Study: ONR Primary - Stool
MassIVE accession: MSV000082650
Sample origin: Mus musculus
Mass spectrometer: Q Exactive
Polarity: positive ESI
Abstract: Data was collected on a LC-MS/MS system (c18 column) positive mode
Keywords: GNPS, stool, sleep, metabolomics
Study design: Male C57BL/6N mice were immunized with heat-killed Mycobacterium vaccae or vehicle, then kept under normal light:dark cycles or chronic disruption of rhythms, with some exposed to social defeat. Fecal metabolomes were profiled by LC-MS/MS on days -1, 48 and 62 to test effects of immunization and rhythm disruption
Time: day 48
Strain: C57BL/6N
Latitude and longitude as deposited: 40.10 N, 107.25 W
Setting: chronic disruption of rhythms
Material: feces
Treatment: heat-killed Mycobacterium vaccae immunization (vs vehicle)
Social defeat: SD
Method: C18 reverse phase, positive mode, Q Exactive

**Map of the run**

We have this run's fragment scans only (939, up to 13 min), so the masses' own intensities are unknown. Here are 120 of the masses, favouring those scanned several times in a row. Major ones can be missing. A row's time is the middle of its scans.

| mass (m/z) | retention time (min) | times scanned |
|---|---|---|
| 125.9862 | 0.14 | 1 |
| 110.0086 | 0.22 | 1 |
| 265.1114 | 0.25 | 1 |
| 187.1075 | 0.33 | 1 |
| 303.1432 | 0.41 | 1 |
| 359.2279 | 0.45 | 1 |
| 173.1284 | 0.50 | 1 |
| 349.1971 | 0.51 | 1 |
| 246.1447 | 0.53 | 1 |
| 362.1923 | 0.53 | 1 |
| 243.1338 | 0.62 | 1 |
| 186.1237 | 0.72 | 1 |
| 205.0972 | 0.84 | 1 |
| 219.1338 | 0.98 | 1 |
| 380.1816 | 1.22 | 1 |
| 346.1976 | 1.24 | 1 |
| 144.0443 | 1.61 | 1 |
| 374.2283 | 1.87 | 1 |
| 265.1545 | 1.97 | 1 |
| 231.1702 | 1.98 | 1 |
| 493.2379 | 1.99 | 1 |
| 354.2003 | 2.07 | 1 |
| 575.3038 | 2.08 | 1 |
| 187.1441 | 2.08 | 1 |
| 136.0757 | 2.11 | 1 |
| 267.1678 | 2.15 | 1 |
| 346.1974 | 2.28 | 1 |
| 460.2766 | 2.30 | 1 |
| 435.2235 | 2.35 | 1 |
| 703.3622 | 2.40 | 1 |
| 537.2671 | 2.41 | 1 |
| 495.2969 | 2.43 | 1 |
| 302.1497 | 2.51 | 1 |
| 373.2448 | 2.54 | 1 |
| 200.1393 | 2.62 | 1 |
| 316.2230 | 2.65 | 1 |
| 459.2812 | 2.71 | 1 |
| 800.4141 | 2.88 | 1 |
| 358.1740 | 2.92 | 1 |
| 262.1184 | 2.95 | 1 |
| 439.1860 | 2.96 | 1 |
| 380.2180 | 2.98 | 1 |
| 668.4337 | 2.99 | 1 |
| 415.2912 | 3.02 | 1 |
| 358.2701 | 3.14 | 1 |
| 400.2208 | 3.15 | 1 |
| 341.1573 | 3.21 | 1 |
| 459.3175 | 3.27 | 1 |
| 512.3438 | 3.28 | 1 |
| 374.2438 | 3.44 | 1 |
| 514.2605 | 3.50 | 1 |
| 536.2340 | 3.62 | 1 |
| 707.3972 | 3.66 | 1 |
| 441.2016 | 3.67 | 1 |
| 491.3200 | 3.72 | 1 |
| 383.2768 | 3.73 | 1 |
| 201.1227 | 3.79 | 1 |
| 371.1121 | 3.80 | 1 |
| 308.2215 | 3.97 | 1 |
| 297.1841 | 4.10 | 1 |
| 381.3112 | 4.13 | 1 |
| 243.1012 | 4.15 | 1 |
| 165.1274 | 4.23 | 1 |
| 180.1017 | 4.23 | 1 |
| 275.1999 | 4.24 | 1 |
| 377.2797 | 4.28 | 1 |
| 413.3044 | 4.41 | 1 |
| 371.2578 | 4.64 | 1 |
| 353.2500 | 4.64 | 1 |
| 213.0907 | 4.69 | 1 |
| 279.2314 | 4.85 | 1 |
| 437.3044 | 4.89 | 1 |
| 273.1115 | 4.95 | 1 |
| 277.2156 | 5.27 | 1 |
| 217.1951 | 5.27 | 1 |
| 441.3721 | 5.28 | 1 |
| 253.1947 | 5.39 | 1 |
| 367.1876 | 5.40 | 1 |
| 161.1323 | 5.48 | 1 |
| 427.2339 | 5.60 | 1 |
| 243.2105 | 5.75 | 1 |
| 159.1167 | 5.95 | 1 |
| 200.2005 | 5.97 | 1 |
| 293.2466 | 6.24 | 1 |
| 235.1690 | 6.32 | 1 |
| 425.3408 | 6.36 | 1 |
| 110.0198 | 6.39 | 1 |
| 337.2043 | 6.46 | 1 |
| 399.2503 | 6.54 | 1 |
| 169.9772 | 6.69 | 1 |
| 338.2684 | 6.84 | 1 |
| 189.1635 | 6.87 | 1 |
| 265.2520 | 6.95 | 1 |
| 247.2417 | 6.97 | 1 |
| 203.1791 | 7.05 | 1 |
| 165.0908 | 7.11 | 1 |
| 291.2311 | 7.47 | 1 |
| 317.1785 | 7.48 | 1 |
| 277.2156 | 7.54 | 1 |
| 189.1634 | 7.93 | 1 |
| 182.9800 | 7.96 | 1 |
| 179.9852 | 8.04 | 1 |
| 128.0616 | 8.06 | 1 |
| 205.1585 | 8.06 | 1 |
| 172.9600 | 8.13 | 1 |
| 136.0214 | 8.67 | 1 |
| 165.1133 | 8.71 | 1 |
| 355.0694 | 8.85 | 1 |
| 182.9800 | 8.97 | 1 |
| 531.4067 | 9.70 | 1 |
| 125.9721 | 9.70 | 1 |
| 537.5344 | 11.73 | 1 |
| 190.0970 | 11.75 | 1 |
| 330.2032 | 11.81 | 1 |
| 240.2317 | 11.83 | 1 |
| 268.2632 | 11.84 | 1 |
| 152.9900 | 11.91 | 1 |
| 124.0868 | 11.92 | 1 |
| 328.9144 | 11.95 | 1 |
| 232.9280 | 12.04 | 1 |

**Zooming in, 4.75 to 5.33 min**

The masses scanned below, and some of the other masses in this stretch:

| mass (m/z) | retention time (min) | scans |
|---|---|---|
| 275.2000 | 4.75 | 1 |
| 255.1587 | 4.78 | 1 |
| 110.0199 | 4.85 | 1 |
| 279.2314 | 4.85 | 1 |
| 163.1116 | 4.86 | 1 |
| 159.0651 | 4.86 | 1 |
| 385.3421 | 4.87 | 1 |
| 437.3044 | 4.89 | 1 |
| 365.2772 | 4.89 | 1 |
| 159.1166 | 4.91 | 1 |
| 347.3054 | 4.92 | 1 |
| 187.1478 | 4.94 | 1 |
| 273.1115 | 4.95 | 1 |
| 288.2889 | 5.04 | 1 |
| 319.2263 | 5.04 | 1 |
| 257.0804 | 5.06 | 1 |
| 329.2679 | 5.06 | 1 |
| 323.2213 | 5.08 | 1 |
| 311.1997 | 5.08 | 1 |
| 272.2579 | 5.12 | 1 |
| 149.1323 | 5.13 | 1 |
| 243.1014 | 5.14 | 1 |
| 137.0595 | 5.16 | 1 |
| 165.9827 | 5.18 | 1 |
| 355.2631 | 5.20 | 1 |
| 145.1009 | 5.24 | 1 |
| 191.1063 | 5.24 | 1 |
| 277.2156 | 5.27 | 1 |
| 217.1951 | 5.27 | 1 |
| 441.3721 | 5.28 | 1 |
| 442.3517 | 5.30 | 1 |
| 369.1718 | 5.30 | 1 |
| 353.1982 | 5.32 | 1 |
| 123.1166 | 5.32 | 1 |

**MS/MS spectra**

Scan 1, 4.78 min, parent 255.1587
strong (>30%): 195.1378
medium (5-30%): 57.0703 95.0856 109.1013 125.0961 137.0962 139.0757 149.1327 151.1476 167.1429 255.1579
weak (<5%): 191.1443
C14H23O4+; most likely C14H22O4 as [M+H]+. No structure assigned. (p = 0.91).
Fragment ions: 57.0703 C4H9+ loss of C10H14O4 | 95.0856 C7H11+ loss of C7H12O4 | 109.1013 C8H13+ loss of C6H10O4 | 125.0961 C8H13O+ loss of C6H10O3 | 137.0962 C9H13O+ loss of C5H10O3 | 139.0757 C8H11O2+ loss of C6H12O2 | 149.1327 C11H17+ loss of C3H6O4 | 151.1476 C11H19+ loss of C3H4O4 | 167.1429 C11H19O+ loss of C3H4O3 | 195.1378 C12H19O2+ loss of C2H4O2 | 255.1579 C14H23O4+ (precursor)

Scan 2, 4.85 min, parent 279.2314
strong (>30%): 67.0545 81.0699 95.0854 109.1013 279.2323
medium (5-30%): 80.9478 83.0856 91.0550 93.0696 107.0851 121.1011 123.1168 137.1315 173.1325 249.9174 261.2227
Composition C18H31O2+; not identified further. (p = 1.00). Likely class: Fatty Acyls.
Fragment ions: 67.0545 C5H7+ | 81.0699 C6H9+ loss of C12H22O2 | 83.0856 C6H11+ loss of C12H20O2 | 91.0550 C7H7+ loss of C11H24O2 | 93.0696 C7H9+ loss of C11H22O2 | 95.0854 C7H11+ loss of C11H20O2 | 107.0851 C8H11+ loss of C10H20O2 | 109.1013 C8H13+ loss of C10H18O2 | 121.1011 C9H13+ loss of C9H18O2 | 123.1168 C9H15+ loss of C9H16O2 | 137.1315 C10H17+ loss of C8H14O2 | 279.2323 C18H31O2+ (precursor)

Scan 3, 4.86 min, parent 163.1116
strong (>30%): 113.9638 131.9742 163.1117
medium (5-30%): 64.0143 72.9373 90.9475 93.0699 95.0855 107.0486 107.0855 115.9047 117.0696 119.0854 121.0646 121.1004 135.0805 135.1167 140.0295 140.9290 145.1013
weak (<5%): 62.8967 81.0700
Ion formula probably C11H15O+.

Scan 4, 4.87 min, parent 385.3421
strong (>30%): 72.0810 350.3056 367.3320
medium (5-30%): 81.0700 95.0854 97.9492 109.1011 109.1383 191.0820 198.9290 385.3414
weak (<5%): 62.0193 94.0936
C22H45N2O3+; most likely C22H44N2O3 as [M+H]+. No structure assigned. (p = 0.93).
Fragment ions: 72.0810 C4H10N+ | 81.0700 C6H9+ | 95.0854 C7H11+ | 109.1011 C8H13+ | 350.3056 C22H40NO2+ loss of H2O + NH3 | 367.3320 C22H43N2O2+ loss of H2O | 385.3414 C22H45N2O3+ (precursor)

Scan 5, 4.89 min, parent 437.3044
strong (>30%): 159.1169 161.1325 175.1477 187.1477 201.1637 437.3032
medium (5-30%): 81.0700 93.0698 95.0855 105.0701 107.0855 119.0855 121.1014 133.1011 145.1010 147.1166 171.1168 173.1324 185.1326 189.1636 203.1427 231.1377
Composition C29H41O3+; not identified further. (p = 1.00).
Fragment ions: 81.0700 C6H9+ | 93.0698 C7H9+ | 95.0855 C7H11+ | 105.0701 C8H9+ | 107.0855 C8H11+ | 119.0855 C9H11+ | 121.1014 C9H13+ | 133.1011 C10H13+ | 145.1010 C11H13+ | 147.1166 C11H15+ | 159.1169 C12H15+ | 161.1325 C12H17+ | 171.1168 C13H15+ | 173.1324 C13H17+ | 175.1477 C13H19+ | 185.1326 C14H17+ | 187.1477 C14H19+ | 189.1636 C14H21+ | 201.1637 C15H21+ | 203.1427 C14H19O+ | 231.1377 C15H19O2+ | 437.3032 C29H41O3+ (precursor)

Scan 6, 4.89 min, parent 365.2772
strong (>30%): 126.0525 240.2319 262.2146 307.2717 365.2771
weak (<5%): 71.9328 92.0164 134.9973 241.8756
[M+Na]+ of C19H38N2O3: Lauramidopropyl betaine, CCCCCCCCCCCC(=O)NCCC[N+](C)(C)CC(=O)[O-], or an isomer much like it. (p = 0.94). Likely class: Carboxylic acids and derivatives.
Fragment ions: 126.0525 C4H9NNaO2+ | 240.2319 C15H30NO+ loss of C4H8NNaO2 | 262.2146 C15H29NNaO+ loss of C4H9NO2 | 307.2717 C17H36N2NaO+ loss of C2H2O2 | 365.2771 C19H38N2NaO3+ (precursor)

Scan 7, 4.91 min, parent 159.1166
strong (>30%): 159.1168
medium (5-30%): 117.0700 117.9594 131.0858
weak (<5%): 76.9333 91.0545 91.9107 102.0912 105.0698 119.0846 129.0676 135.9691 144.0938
Composition C12H15+; not identified further. (p = 1.00).
Fragment ions: 91.0545 C7H7+ loss of C5H8 | 105.0698 C8H9+ loss of C4H6 | 117.0700 C9H9+ loss of C3H6 | 119.0846 C9H11+ loss of C3H4 | 131.0858 C10H11+ loss of C2H4 | 144.0938 C11H12+• | 159.1168 C12H15+ (precursor)

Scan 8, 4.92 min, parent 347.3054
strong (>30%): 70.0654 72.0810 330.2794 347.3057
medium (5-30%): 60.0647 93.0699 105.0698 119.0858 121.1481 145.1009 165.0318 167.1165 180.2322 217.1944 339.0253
Composition C22H39N2O+; not identified further. (p = 1.00).
Fragment ions: 70.0654 C4H8N+ | 72.0810 C4H10N+ | 93.0699 C7H9+ | 105.0698 C8H9+ | 119.0858 C9H11+ | 145.1009 C11H13+ | 217.1944 C16H25+ loss of C6H14N2O | 330.2794 C22H36NO+ loss of NH3 | 347.3057 C22H39N2O+ (precursor)

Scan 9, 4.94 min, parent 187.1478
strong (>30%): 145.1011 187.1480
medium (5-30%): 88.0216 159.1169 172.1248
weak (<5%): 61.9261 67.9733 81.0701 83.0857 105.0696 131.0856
Composition C14H19+; not identified further. (p = 1.00).
Fragment ions: 81.0701 C6H9+ loss of C8H10 | 83.0857 C6H11+ loss of C8H8 | 105.0696 C8H9+ loss of C6H10 | 131.0856 C10H11+ loss of C4H8 | 145.1011 C11H13+ loss of C3H6 | 159.1169 C12H15+ loss of C2H4 | 187.1480 C14H19+ (precursor)

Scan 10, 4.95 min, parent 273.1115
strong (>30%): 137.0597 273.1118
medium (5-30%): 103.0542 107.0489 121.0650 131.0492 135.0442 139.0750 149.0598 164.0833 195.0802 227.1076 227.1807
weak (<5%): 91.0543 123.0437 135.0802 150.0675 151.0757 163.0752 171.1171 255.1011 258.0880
Composition C16H17O4+; not identified further. (p = 1.00).
Fragment ions: 91.0543 C7H7+ loss of C9H10O4 | 103.0542 C8H7+ loss of C8H10O4 | 107.0489 C7H7O+ loss of C9H10O3 | 121.0650 C8H9O+ loss of C8H8O3 | 123.0437 C7H7O2+ loss of C9H10O2 | 131.0492 C9H7O+ loss of C7H10O3 | 135.0442 C8H7O2+ loss of C8H10O2 | 135.0802 C9H11O+ loss of C7H6O3 | 137.0597 C8H9O2+ loss of C8H8O2 | 139.0750 C8H11O2+ loss of C8H6O2 | 149.0598 C9H9O2+ loss of C7H8O2 | 151.0757 C9H11O2+ loss of C7H6O2 | 163.0752 C10H11O2+ loss of C6H6O2 | 164.0833 C10H12O2+• | 171.1171 C13H15+ loss of C3H2O4 | 195.0802 C14H11O+ loss of C2H6O3 | 227.1076 C15H15O2+ loss of CH2O2 | 255.1011 C16H15O3+ loss of H2O | 258.0880 C15H14O4+• | 273.1118 C16H17O4+ (precursor)

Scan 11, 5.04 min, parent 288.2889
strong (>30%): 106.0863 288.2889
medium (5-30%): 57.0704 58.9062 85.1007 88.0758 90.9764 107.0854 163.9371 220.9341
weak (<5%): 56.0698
Composition C17H38NO2+; not identified further. (p = 1.00).
Fragment ions: 57.0704 C4H9+ | 85.1007 C6H13+ | 107.0854 C8H11+ | 288.2889 C17H38NO2+ (precursor)

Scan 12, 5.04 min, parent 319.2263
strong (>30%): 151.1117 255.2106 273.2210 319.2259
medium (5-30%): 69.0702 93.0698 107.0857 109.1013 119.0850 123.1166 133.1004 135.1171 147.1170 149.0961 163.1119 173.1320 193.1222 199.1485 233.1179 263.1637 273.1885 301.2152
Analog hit: 7-hydroxy-1,4a-dimethyl-9-oxo-7-propan-2-yl-2,3,4,4b,5,6,10,10a-octahydrophenanthrene-1-carboxylic acid | CC(C)C1(O)C=C2C(=O)CC3C(C)(C(=O)O)CCCC3(C)C2CC1 | [M+H-H2O]+ | delta +2.0157 | +H2. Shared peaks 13, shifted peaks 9. That gives C20H31O3+. The scaffold is a hypothesis.
Fragment ions: 93.0698 C7H9+ | 107.0857 C8H11+ | 109.1013 C8H13+ | 119.0850 C9H11+ | 123.1166 C9H15+ loss of C11H16O3 | 133.1004 C10H13+ loss of C10H18O3 | 135.1171 C10H15+ loss of C10H16O3 | 147.1170 C11H15+ loss of C9H16O3 | 149.0961 C10H13O+ loss of C10H18O2 | 151.1117 C10H15O+ loss of C10H16O2 | 163.1119 C11H15O+ loss of C9H16O2 | 173.1320 C13H17+ loss of C7H14O3 | 199.1485 C15H19+ loss of C5H12O3 | 233.1179 C14H17O3+ loss of C6H14 | 255.2106 C19H27+ loss of CH2O2 + H2O | 263.1637 C16H23O3+ loss of C4H8 | 273.2210 C19H29O+ loss of CH2O2 | 301.2152 C20H29O2+ loss of H2O | 319.2259 C20H31O3+ (precursor)

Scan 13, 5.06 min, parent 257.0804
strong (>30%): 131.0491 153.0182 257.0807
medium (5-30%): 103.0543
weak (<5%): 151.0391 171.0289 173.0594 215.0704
Pinocembrin, C15H12O4, [M+H]+, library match (level 2). SMILES O=C1CC(c2ccccc2)Oc2cc(O)cc(O)c21. Belongs to Flavonoids.
Fragment ions: 103.0543 C8H7+ loss of C7H6O4 | 131.0491 C9H7O+ loss of C6H6O3 | 151.0391 C8H7O3+ loss of C7H6O | 153.0182 C7H5O4+ loss of C8H8 | 173.0594 C11H9O2+ loss of C4H4O2 | 215.0704 C13H11O3+ loss of C2H2O | 257.0807 C15H13O4+ (precursor)

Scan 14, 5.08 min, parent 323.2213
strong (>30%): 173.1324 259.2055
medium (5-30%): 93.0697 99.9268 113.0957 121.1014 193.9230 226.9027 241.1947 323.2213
C19H31O4+; most likely C19H30O4 as [M+H]+. No structure assigned. (p = 0.75).
Fragment ions: 93.0697 C7H9+ | 113.0957 C7H13O+ | 121.1014 C9H13+ | 173.1324 C13H17+ loss of C6H14O4 | 241.1947 C18H25+ | 259.2055 C18H27O+ loss of CH2O2 + H2O | 323.2213 C19H31O4+ (precursor)

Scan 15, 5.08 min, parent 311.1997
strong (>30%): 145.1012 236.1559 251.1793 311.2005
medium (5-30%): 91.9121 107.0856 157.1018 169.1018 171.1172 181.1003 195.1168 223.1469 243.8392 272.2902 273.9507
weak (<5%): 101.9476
Composition C21H27O2+; not identified further. (p = 1.00).
Fragment ions: 107.0856 C8H11+ | 145.1012 C11H13+ loss of C10H14O2 | 157.1018 C12H13+ loss of C9H14O2 | 169.1018 C13H13+ loss of C8H14O2 | 171.1172 C13H15+ loss of C8H12O2 | 181.1003 C14H13+ loss of C7H14O2 | 195.1168 C15H15+ loss of C6H12O2 | 236.1559 C18H20+• | 251.1793 C19H23+ loss of C2H4O2 | 311.2005 C21H27O2+ (precursor)

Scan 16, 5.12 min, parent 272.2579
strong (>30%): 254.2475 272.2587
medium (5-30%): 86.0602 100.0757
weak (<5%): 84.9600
C16H34NO2+; most likely C16H33NO2 as [M+H]+. No structure assigned. (p = 0.80).
Fragment ions: 86.0602 C4H8NO+ loss of C12H26O | 100.0757 C5H10NO+ loss of C11H24O | 254.2475 C16H32NO+ loss of H2O | 272.2587 C16H34NO2+ (precursor)
Chance of each structure for C16H33NO2 [M+H]+: CCCCCCCCCCCCN1CCOC(O)C1 (in silico) (11%) | none of these (89%)

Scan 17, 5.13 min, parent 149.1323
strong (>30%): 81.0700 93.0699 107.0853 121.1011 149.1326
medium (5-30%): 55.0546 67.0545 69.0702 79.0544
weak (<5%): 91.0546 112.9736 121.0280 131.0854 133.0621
Composition C11H17+; not identified further. (p = 1.00).
Fragment ions: 55.0546 C4H7+ loss of C7H10 | 67.0545 C5H7+ loss of C6H10 | 69.0702 C5H9+ loss of C6H8 | 79.0544 C6H7+ loss of C5H10 | 81.0700 C6H9+ loss of C5H8 | 91.0546 C7H7+ loss of C4H10 | 93.0699 C7H9+ loss of C4H8 | 107.0853 C8H11+ loss of C3H6 | 121.1011 C9H13+ loss of C2H4 | 149.1326 C11H17+ (precursor)

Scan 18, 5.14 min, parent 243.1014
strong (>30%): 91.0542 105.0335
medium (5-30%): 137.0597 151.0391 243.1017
Composition C15H15O3+; not identified further. (p = 1.00).
Fragment ions: 91.0542 C7H7+ loss of C8H8O3 | 105.0335 C7H5O+ loss of C8H10O2 | 137.0597 C8H9O2+ loss of C7H6O | 151.0391 C8H7O3+ loss of C7H8 | 243.1017 C15H15O3+ (precursor)

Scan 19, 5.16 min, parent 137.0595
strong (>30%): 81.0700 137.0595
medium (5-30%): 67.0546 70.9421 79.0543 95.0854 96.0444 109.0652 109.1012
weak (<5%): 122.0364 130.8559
Composition C8H9O2+; not identified further. (p = 1.00).
Fragment ions: 67.0546 C5H7+ loss of C3H2O2 | 79.0543 C6H7+ loss of C2H2O2 | 81.0700 C6H9+ loss of C2O2 | 109.0652 C7H9O+ loss of CO | 122.0364 C7H6O2+• | 137.0595 C8H9O2+ (precursor)

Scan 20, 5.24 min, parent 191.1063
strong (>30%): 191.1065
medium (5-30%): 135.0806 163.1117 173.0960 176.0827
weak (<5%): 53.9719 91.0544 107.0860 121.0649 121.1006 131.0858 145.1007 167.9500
Composition C12H15O2+; not identified further. (p = 1.00).
Fragment ions: 91.0544 C7H7+ loss of C5H8O2 | 107.0860 C8H11+ loss of C4H4O2 | 121.0649 C8H9O+ loss of C4H6O | 121.1006 C9H13+ loss of C3H2O2 | 131.0858 C10H11+ loss of C2H4O2 | 135.0806 C9H11O+ loss of C3H4O | 145.1007 C11H13+ loss of CH2O2 | 163.1117 C11H15O+ loss of CO | 173.0960 C12H13O+ loss of H2O | 176.0827 C11H12O2+• | 191.1065 C12H15O2+ (precursor)

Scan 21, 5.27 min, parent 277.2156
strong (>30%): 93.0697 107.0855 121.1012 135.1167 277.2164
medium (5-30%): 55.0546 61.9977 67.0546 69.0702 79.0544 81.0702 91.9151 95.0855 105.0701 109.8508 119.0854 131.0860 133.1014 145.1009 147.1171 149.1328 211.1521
Composition C18H29O2+; not identified further. (p = 1.00). Likely class: Fatty Acyls.
Fragment ions: 55.0546 C4H7+ | 67.0546 C5H7+ | 69.0702 C5H9+ | 79.0544 C6H7+ loss of C12H22O2 | 81.0702 C6H9+ loss of C12H20O2 | 93.0697 C7H9+ loss of C11H20O2 | 95.0855 C7H11+ loss of C11H18O2 | 105.0701 C8H9+ loss of C10H20O2 | 107.0855 C8H11+ loss of C10H18O2 | 119.0854 C9H11+ loss of C9H18O2 | 121.1012 C9H13+ loss of C9H16O2 | 131.0860 C10H11+ loss of C8H18O2 | 133.1014 C10H13+ loss of C8H16O2 | 135.1167 C10H15+ loss of C8H14O2 | 145.1009 C11H13+ loss of C7H16O2 | 147.1171 C11H15+ loss of C7H14O2 | 149.1328 C11H17+ loss of C7H12O2 | 277.2164 C18H29O2+ (precursor)

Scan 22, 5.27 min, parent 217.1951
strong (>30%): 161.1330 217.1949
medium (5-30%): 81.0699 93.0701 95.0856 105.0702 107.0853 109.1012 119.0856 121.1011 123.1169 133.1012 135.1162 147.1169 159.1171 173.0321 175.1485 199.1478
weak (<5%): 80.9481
Composition C16H25+; not identified further. (p = 1.00).
Fragment ions: 81.0699 C6H9+ loss of C10H16 | 93.0701 C7H9+ loss of C9H16 | 95.0856 C7H11+ loss of C9H14 | 105.0702 C8H9+ loss of C8H16 | 107.0853 C8H11+ loss of C8H14 | 109.1012 C8H13+ loss of C8H12 | 119.0856 C9H11+ loss of C7H14 | 121.1011 C9H13+ loss of C7H12 | 123.1169 C9H15+ loss of C7H10 | 133.1012 C10H13+ loss of C6H12 | 135.1162 C10H15+ loss of C6H10 | 147.1169 C11H15+ loss of C5H10 | 159.1171 C12H15+ loss of C4H10 | 161.1330 C12H17+ loss of C4H8 | 175.1485 C13H19+ loss of C3H6 | 217.1949 C16H25+ (precursor)

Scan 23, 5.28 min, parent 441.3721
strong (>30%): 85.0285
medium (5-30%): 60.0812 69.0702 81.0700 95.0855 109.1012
Composition C30H49O2+; not identified further. (p = 1.00). Likely class: Prenol lipids.
Fragment ions: 69.0702 C5H9+ | 81.0700 C6H9+ | 85.0285 C4H5O2+ | 95.0855 C7H11+ | 109.1012 C8H13+

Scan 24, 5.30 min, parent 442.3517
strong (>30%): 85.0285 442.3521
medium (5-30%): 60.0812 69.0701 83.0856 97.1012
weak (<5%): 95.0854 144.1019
[M+H]+ of CAR 18:1;O, C25H47NO5 (rule-based lipid annotation).
Fragment ions: 60.0812 C3H10N+ | 69.0701 C5H9+ | 83.0856 C6H11+ | 85.0285 C4H5O2+ | 95.0854 C7H11+ | 97.1012 C7H13+ | 144.1019 C7H14NO2+ | 442.3521 C25H48NO5+ (precursor)

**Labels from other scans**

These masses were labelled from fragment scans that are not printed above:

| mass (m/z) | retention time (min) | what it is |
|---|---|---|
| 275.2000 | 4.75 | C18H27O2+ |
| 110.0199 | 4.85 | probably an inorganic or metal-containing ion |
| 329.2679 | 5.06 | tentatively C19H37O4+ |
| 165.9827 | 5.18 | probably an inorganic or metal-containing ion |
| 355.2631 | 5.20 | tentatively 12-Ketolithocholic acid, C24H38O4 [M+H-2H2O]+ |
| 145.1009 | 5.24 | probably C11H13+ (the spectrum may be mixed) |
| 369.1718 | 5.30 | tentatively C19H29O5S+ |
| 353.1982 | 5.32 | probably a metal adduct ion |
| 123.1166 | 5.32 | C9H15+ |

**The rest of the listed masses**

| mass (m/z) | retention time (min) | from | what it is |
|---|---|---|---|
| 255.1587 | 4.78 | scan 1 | probably C14H22O4 [M+H]+ |
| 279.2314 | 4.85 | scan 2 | C18H31O2+ |
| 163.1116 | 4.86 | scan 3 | tentatively C11H15O+ |
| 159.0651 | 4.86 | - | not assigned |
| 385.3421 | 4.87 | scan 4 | probably C22H44N2O3 [M+H]+ |
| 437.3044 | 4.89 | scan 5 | C29H41O3+ |
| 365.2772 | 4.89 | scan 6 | Lauramidopropyl betaine or an isomer, C19H38N2O3 [M+Na]+, usually a lab contaminant |
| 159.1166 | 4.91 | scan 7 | C12H15+ |
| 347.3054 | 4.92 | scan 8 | C22H39N2O+ |
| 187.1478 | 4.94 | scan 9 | C14H19+ |
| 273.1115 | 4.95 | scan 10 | C16H17O4+ |
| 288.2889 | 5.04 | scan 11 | C17H38NO2+ |
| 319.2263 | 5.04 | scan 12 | C20H31O3+ |
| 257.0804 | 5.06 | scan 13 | putatively Pinocembrin, C15H12O4 [M+H]+ |
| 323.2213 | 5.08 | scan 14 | probably C19H30O4 [M+H]+ |
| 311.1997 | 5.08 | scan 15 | C21H27O2+ |
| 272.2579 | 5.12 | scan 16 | probably C16H33NO2 [M+H]+ |
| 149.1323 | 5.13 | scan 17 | C11H17+ |
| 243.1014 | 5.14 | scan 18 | C15H15O3+ |
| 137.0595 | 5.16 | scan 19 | C8H9O2+ |
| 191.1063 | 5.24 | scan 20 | C12H15O2+ |
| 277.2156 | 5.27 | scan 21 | C18H29O2+ |
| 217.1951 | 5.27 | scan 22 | C16H25+ |
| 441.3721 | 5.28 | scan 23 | C30H49O2+ |
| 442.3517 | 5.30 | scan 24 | CAR 18:1;O, C25H47NO5 [M+H]+ |